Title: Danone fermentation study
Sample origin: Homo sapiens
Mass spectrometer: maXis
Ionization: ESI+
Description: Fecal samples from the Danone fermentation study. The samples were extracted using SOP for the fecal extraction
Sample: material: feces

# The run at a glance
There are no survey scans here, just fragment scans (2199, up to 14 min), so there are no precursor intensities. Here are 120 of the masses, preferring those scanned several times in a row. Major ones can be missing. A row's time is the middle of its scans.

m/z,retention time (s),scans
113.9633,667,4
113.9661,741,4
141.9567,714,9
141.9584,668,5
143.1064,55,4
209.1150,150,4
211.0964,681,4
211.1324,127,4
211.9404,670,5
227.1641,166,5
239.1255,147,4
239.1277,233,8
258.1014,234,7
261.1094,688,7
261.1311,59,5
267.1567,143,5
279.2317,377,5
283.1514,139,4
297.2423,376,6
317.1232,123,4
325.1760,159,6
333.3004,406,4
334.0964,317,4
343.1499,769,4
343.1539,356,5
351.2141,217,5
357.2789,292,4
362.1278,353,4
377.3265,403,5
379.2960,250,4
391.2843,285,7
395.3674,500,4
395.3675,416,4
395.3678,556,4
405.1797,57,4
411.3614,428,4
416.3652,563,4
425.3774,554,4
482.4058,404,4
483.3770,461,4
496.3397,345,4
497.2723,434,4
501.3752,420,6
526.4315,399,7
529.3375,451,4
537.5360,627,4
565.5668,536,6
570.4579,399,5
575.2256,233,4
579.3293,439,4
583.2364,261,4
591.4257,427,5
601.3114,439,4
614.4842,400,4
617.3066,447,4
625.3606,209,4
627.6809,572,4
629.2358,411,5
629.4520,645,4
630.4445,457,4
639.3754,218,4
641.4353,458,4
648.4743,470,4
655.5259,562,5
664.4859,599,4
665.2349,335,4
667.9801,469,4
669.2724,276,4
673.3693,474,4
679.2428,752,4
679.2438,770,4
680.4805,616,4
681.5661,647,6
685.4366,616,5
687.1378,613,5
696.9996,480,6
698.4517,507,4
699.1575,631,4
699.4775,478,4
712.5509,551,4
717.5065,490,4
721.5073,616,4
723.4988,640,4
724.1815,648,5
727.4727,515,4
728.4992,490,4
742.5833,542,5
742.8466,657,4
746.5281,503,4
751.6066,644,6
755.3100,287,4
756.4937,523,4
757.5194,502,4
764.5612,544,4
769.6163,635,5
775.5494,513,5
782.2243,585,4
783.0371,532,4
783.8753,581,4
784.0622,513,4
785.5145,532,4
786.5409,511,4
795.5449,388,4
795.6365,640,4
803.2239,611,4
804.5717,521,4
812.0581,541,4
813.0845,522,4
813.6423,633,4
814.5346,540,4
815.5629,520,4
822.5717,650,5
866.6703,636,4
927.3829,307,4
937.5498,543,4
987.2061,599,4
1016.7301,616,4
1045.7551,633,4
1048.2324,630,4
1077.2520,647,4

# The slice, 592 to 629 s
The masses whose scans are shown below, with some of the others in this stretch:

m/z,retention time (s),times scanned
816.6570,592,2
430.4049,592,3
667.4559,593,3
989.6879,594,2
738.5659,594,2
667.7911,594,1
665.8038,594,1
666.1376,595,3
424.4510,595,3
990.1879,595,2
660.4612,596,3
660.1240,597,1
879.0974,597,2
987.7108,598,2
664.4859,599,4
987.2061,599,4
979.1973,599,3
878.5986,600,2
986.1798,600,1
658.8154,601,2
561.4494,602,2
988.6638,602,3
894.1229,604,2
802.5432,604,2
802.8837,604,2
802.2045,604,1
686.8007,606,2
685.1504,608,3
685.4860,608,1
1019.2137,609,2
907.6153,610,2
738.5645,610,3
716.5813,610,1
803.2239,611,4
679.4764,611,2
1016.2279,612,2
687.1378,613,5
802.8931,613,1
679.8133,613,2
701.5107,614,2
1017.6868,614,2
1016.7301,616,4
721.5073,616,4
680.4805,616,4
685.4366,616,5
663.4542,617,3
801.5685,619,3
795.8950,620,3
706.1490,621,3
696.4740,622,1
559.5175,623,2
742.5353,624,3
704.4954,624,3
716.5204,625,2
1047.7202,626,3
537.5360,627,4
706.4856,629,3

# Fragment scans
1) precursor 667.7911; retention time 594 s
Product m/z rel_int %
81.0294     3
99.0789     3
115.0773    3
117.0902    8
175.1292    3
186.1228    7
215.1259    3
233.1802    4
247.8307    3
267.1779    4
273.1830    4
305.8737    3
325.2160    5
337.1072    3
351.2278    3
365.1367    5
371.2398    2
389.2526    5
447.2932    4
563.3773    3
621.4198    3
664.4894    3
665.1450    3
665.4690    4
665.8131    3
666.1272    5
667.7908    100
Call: Reads as inorganic or metal-containing ion. This scan alone may not settle the call.

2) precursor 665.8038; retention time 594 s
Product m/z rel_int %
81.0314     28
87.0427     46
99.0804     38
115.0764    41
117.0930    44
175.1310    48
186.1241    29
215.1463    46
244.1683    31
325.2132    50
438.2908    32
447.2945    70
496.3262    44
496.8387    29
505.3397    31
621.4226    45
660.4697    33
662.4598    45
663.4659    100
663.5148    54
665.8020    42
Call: Reads as inorganic or metal-containing ion. This scan alone may not settle the call.

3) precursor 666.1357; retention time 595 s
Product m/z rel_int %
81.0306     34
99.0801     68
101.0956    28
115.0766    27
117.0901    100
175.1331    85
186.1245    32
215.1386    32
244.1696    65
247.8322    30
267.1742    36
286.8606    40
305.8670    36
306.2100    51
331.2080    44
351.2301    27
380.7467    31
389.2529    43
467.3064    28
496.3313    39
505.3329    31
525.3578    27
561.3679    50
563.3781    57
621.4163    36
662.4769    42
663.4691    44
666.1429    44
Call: Ion formula probably C21H30N7O14P2+. This scan alone may not settle the call.

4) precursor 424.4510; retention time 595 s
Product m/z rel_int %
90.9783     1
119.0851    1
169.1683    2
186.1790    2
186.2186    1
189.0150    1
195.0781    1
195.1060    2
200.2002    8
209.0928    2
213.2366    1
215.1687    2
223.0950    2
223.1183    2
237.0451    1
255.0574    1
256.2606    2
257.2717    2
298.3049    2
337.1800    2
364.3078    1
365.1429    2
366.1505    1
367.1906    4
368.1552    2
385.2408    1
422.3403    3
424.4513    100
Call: Ion formula probably C28H58NO+.

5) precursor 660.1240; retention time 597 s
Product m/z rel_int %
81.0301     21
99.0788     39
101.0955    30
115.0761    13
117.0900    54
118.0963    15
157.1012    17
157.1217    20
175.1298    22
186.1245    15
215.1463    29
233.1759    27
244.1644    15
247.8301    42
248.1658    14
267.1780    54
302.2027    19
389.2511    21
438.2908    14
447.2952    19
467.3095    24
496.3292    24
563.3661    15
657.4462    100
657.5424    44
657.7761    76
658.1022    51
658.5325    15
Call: By mass alone: 157.1012 C12H13+, 115.0761 C6H11O2+. No confident formula. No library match.

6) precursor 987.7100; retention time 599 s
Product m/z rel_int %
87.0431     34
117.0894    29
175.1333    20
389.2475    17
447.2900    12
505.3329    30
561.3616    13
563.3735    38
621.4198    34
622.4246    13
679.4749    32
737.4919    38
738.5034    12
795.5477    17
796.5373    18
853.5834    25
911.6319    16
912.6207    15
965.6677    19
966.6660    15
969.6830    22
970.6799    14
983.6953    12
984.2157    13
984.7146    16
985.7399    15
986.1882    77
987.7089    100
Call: Mass differences fit NH3 to 970.6799. By mass alone: 87.0431 C4H7O2+. No confident formula. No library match.

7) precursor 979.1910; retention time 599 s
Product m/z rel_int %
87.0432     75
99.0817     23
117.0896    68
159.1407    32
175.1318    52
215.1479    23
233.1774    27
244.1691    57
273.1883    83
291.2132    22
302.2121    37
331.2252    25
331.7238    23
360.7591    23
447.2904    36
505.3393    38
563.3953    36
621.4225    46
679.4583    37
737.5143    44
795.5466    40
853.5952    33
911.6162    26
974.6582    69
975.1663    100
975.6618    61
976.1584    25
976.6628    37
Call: By mass alone: 87.0432 C4H7O2+. No confident formula. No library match.

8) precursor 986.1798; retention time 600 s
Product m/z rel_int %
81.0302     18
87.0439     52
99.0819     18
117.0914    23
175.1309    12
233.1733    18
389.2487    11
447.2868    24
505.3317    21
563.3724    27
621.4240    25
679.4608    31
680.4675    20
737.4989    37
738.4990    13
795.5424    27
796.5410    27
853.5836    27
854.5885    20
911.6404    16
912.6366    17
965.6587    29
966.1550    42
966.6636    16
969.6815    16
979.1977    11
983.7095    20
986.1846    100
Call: By mass alone: 117.0914 C6H13O2+, 87.0439 C4H7O2+. No confident formula. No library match.

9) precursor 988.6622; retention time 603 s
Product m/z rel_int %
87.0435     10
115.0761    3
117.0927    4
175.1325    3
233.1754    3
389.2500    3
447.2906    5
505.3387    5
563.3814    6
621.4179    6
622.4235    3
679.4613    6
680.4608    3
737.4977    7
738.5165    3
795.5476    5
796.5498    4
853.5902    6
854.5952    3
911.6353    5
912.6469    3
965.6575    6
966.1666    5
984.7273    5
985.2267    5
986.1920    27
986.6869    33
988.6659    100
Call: By mass alone: 115.0761 C6H11O2+, 87.0435 C4H7O2+. No confident formula. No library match.

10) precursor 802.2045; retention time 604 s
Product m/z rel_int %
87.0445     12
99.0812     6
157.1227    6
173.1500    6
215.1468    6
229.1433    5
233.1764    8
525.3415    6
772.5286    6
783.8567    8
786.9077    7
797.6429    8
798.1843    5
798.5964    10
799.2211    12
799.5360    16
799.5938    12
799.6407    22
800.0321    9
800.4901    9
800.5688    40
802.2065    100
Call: By mass alone: 157.1227 C9H17O2+, 99.0812 C6H11O+, 87.0445 C4H7O2+. No confident formula. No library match.

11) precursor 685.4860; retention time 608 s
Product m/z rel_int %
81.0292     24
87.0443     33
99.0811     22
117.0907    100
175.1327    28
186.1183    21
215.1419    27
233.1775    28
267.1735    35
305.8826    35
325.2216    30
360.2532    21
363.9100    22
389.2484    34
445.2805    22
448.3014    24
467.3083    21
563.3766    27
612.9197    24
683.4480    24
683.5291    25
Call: By mass alone: 99.0811 C6H11O+, 87.0443 C4H7O2+. No confident formula. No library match.

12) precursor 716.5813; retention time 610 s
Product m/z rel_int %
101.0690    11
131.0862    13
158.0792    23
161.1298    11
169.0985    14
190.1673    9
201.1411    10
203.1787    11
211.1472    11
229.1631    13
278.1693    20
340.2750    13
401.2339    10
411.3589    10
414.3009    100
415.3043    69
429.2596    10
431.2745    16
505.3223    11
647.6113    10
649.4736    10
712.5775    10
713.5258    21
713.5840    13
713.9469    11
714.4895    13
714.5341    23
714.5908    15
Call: Composition C44H78NO6+; not identified further.

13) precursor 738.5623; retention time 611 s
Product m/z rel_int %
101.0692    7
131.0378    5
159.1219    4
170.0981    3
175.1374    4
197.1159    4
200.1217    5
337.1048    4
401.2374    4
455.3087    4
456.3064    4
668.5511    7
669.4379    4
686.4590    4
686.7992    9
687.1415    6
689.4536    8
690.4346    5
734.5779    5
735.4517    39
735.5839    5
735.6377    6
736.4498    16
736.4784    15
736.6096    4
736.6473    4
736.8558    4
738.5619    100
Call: Composition C44H77NNaO6+; not identified further. Another ion of the same compound would help confirm this.

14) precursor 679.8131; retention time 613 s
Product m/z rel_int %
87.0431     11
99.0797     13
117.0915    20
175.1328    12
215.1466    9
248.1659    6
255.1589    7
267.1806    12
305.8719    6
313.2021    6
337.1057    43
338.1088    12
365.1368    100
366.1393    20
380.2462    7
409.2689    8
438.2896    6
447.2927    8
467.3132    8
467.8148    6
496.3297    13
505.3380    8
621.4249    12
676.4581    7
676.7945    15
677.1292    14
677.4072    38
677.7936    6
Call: By mass alone: 117.0915 C6H13O2+, 87.0431 C4H7O2+. No confident formula. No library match.

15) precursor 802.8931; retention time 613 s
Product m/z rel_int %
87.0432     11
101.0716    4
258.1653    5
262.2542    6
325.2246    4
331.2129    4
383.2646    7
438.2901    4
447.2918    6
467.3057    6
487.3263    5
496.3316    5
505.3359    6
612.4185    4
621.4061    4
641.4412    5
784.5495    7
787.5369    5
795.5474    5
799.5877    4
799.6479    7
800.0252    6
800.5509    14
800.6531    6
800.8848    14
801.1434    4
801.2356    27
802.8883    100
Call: By mass alone: 101.0716 C4H9N2O+, 87.0432 C4H7O2+. No confident formula. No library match.

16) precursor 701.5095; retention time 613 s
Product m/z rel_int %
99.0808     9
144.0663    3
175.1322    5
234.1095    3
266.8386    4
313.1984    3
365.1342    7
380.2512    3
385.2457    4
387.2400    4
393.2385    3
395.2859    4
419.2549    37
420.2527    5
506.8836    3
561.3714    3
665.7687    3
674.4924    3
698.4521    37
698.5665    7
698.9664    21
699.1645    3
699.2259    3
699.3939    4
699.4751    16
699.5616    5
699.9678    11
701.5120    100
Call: By mass alone: 144.0663 C6H10NO3+, 99.0808 C6H11O+. No confident formula. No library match.

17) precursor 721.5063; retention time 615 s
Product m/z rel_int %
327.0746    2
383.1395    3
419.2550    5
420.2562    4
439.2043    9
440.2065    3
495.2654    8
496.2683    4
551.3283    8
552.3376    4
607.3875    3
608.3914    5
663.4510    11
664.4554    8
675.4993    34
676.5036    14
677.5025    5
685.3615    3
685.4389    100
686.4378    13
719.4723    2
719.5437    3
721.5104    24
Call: Ion formula probably C44H70N2O4P+. Another ion of the same compound would help confirm this. Some main peaks are unassigned, so the spectrum may be mixed.

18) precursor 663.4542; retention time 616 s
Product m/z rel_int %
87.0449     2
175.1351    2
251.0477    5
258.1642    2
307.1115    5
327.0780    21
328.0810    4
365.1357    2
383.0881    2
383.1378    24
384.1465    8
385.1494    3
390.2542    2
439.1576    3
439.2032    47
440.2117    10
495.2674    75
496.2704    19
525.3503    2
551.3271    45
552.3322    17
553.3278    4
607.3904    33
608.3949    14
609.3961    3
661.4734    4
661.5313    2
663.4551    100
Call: [M+H]+, C42H63O4P, CC(C)(C)c1ccc(OP(=O)(Oc2ccc(C(C)(C)C)cc2C(C)(C)C)Oc2ccc(C(C)(C)C)cc2C(C)(C)C)c(C(C)(C)C)c1, Tris(2,4-di-tert-butylphenyl)phosphate [level 2].
Peak formulas, by exact mass:
  m/z 327.0780 C18H16O4P+
  m/z 384.1465 C22H25O4P+•
  m/z 439.2032 C26H32O4P+
  m/z 440.2117 C26H33O4P+•
  m/z 495.2674 C30H40O4P+
  m/z 551.3271 C34H48O4P+
  m/z 607.3904 C38H56O4P+
  m/z 663.4551 precursor

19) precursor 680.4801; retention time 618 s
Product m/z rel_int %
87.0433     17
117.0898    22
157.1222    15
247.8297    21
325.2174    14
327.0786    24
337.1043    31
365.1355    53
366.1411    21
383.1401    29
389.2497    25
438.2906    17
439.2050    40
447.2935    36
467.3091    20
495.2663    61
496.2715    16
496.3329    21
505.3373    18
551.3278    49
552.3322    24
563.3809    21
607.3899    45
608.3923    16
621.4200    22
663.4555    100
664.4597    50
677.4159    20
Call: Comes out with scan 18, and the two masses fit one molecule, C42H63O4P, as [M+H]+ there and [M+NH4]+ here. So this ion is probably C42H67NO4P+.
Peak formulas, by exact mass:
  m/z 383.1401 C22H24O4P+
  m/z 439.2050 C26H32O4P+
  m/z 495.2663 C30H40O4P+
  m/z 551.3278 C34H48O4P+
  m/z 607.3899 C38H56O4P+
  m/z 663.4555 C42H64O4P+

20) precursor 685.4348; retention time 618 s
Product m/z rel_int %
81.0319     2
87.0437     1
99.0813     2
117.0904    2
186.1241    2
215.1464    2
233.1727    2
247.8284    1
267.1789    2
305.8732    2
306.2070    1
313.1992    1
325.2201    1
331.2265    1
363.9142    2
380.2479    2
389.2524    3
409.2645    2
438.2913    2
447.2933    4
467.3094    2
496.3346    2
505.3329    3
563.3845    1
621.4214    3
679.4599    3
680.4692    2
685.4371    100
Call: Appears at about the same time as scan 18, and the two masses fit one molecule, C42H63O4P, as [M+H]+ there and [M+Na]+ here. The ion is then C42H63NaO4P+.

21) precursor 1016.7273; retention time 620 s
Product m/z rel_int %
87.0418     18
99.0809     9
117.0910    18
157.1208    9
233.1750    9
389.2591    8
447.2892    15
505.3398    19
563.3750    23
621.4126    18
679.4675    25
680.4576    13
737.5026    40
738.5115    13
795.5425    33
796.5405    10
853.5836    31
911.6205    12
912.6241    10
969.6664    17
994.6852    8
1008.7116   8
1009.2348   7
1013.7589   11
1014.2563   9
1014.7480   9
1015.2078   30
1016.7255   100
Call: By mass alone: 117.0910 C6H13O2+, 99.0809 C6H11O+. No confident formula. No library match.

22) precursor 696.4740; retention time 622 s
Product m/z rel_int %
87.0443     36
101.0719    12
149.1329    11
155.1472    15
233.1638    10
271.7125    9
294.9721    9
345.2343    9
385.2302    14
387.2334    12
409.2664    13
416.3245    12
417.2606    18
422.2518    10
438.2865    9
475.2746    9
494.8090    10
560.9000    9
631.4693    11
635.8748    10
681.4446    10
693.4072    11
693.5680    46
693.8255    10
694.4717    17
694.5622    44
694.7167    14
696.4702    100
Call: By mass alone: 149.1329 C11H17+, 87.0443 C4H7O2+. No confident formula. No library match.

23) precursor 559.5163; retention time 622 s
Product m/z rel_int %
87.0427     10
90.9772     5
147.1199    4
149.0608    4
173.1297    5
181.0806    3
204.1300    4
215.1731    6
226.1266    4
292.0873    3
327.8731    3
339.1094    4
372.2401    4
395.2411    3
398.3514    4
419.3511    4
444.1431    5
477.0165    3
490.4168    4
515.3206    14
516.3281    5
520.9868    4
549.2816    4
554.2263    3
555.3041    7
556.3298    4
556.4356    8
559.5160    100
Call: Ion formula probably C34H68N2NaO2+. Another ion of the same compound would help confirm this.

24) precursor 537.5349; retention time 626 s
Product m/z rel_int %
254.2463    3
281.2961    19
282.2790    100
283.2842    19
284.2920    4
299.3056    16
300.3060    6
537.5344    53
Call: [M+H]+ of C34H68N2O2; a weak lead is N-[2-(hexadecanoylamino)ethyl]hexadecanamide, CCCCCCCCCCCCCCCC(=O)NCCNC(=O)CCCCCCCCCCCCCCC or something close to it. Likely class: Fatty Acyls.
Peak formulas, by exact mass:
  m/z 281.2961 C18H37N2+
  m/z 282.2790 C18H36NO+
  m/z 299.3056 C18H39N2O+
  m/z 537.5344 precursor

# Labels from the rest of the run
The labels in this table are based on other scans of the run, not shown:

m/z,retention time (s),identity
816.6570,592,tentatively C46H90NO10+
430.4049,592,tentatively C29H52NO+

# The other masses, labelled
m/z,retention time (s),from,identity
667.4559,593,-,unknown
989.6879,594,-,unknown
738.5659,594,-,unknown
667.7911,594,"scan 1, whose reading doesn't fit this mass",unknown
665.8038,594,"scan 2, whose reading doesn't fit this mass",unknown
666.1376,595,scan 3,tentatively C21H30N7O14P2+
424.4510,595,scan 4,tentatively C28H58NO+
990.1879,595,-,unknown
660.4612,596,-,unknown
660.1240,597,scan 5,unknown
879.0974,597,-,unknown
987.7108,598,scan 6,unknown
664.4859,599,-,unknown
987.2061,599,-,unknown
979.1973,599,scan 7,unknown
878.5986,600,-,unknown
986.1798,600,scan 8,unknown
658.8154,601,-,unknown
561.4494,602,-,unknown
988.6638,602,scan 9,unknown
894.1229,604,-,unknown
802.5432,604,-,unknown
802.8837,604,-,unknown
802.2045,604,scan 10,unknown
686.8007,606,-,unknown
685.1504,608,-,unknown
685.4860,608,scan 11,unknown
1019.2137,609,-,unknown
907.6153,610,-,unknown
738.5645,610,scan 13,probably C44H77NNaO6+
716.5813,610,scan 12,probably C44H78NO6+
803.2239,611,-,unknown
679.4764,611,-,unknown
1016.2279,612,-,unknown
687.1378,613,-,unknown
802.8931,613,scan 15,unknown
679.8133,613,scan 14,unknown
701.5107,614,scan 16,unknown
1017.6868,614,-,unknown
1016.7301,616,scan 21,unknown
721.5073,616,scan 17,tentatively C44H70N2O4P+ (the spectrum may be mixed)
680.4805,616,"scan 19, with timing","probably [M+NH4]+ of the molecule that gives 663.4542 (putatively Tris(2,4-di-tert-butylphenyl)phosphate), usually a lab contaminant"
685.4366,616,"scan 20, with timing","probably [M+Na]+ of the molecule that gives 663.4542 (putatively Tris(2,4-di-tert-butylphenyl)phosphate), usually a lab contaminant"
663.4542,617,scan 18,"putatively Tris(2,4-di-tert-butylphenyl)phosphate, C42H63O4P [M+H]+, usually a lab contaminant"
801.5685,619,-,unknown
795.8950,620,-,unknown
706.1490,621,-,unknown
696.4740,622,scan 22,unknown
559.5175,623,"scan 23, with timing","probably [M+Na]+ of the molecule that gives 537.5360 (tentatively N-[2-(hexadecanoylamino)ethyl]hexadecanamide or an isomer), usually a lab contaminant"
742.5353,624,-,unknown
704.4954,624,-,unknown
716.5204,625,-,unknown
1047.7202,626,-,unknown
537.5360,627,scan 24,"tentatively N-[2-(hexadecanoylamino)ethyl]hexadecanamide or an isomer, C34H68N2O2 [M+H]+, usually a lab contaminant"
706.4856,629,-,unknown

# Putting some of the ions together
- At 617 s, 3 masses probably come from one molecule, putatively Tris(2,4-di-tert-butylphenyl)phosphate (C42H63O4P), usually a lab contaminant: 663.4542 [M+H]+, 685.4366 [M+Na]+ and 680.4805 [M+NH4]+.
- At 627 s, 2 masses probably come from one molecule, tentatively N-[2-(hexadecanoylamino)ethyl]hexadecanamide or an isomer (C34H68N2O2), usually a lab contaminant: 537.5360 [M+H]+ and 559.5175 [M+Na]+.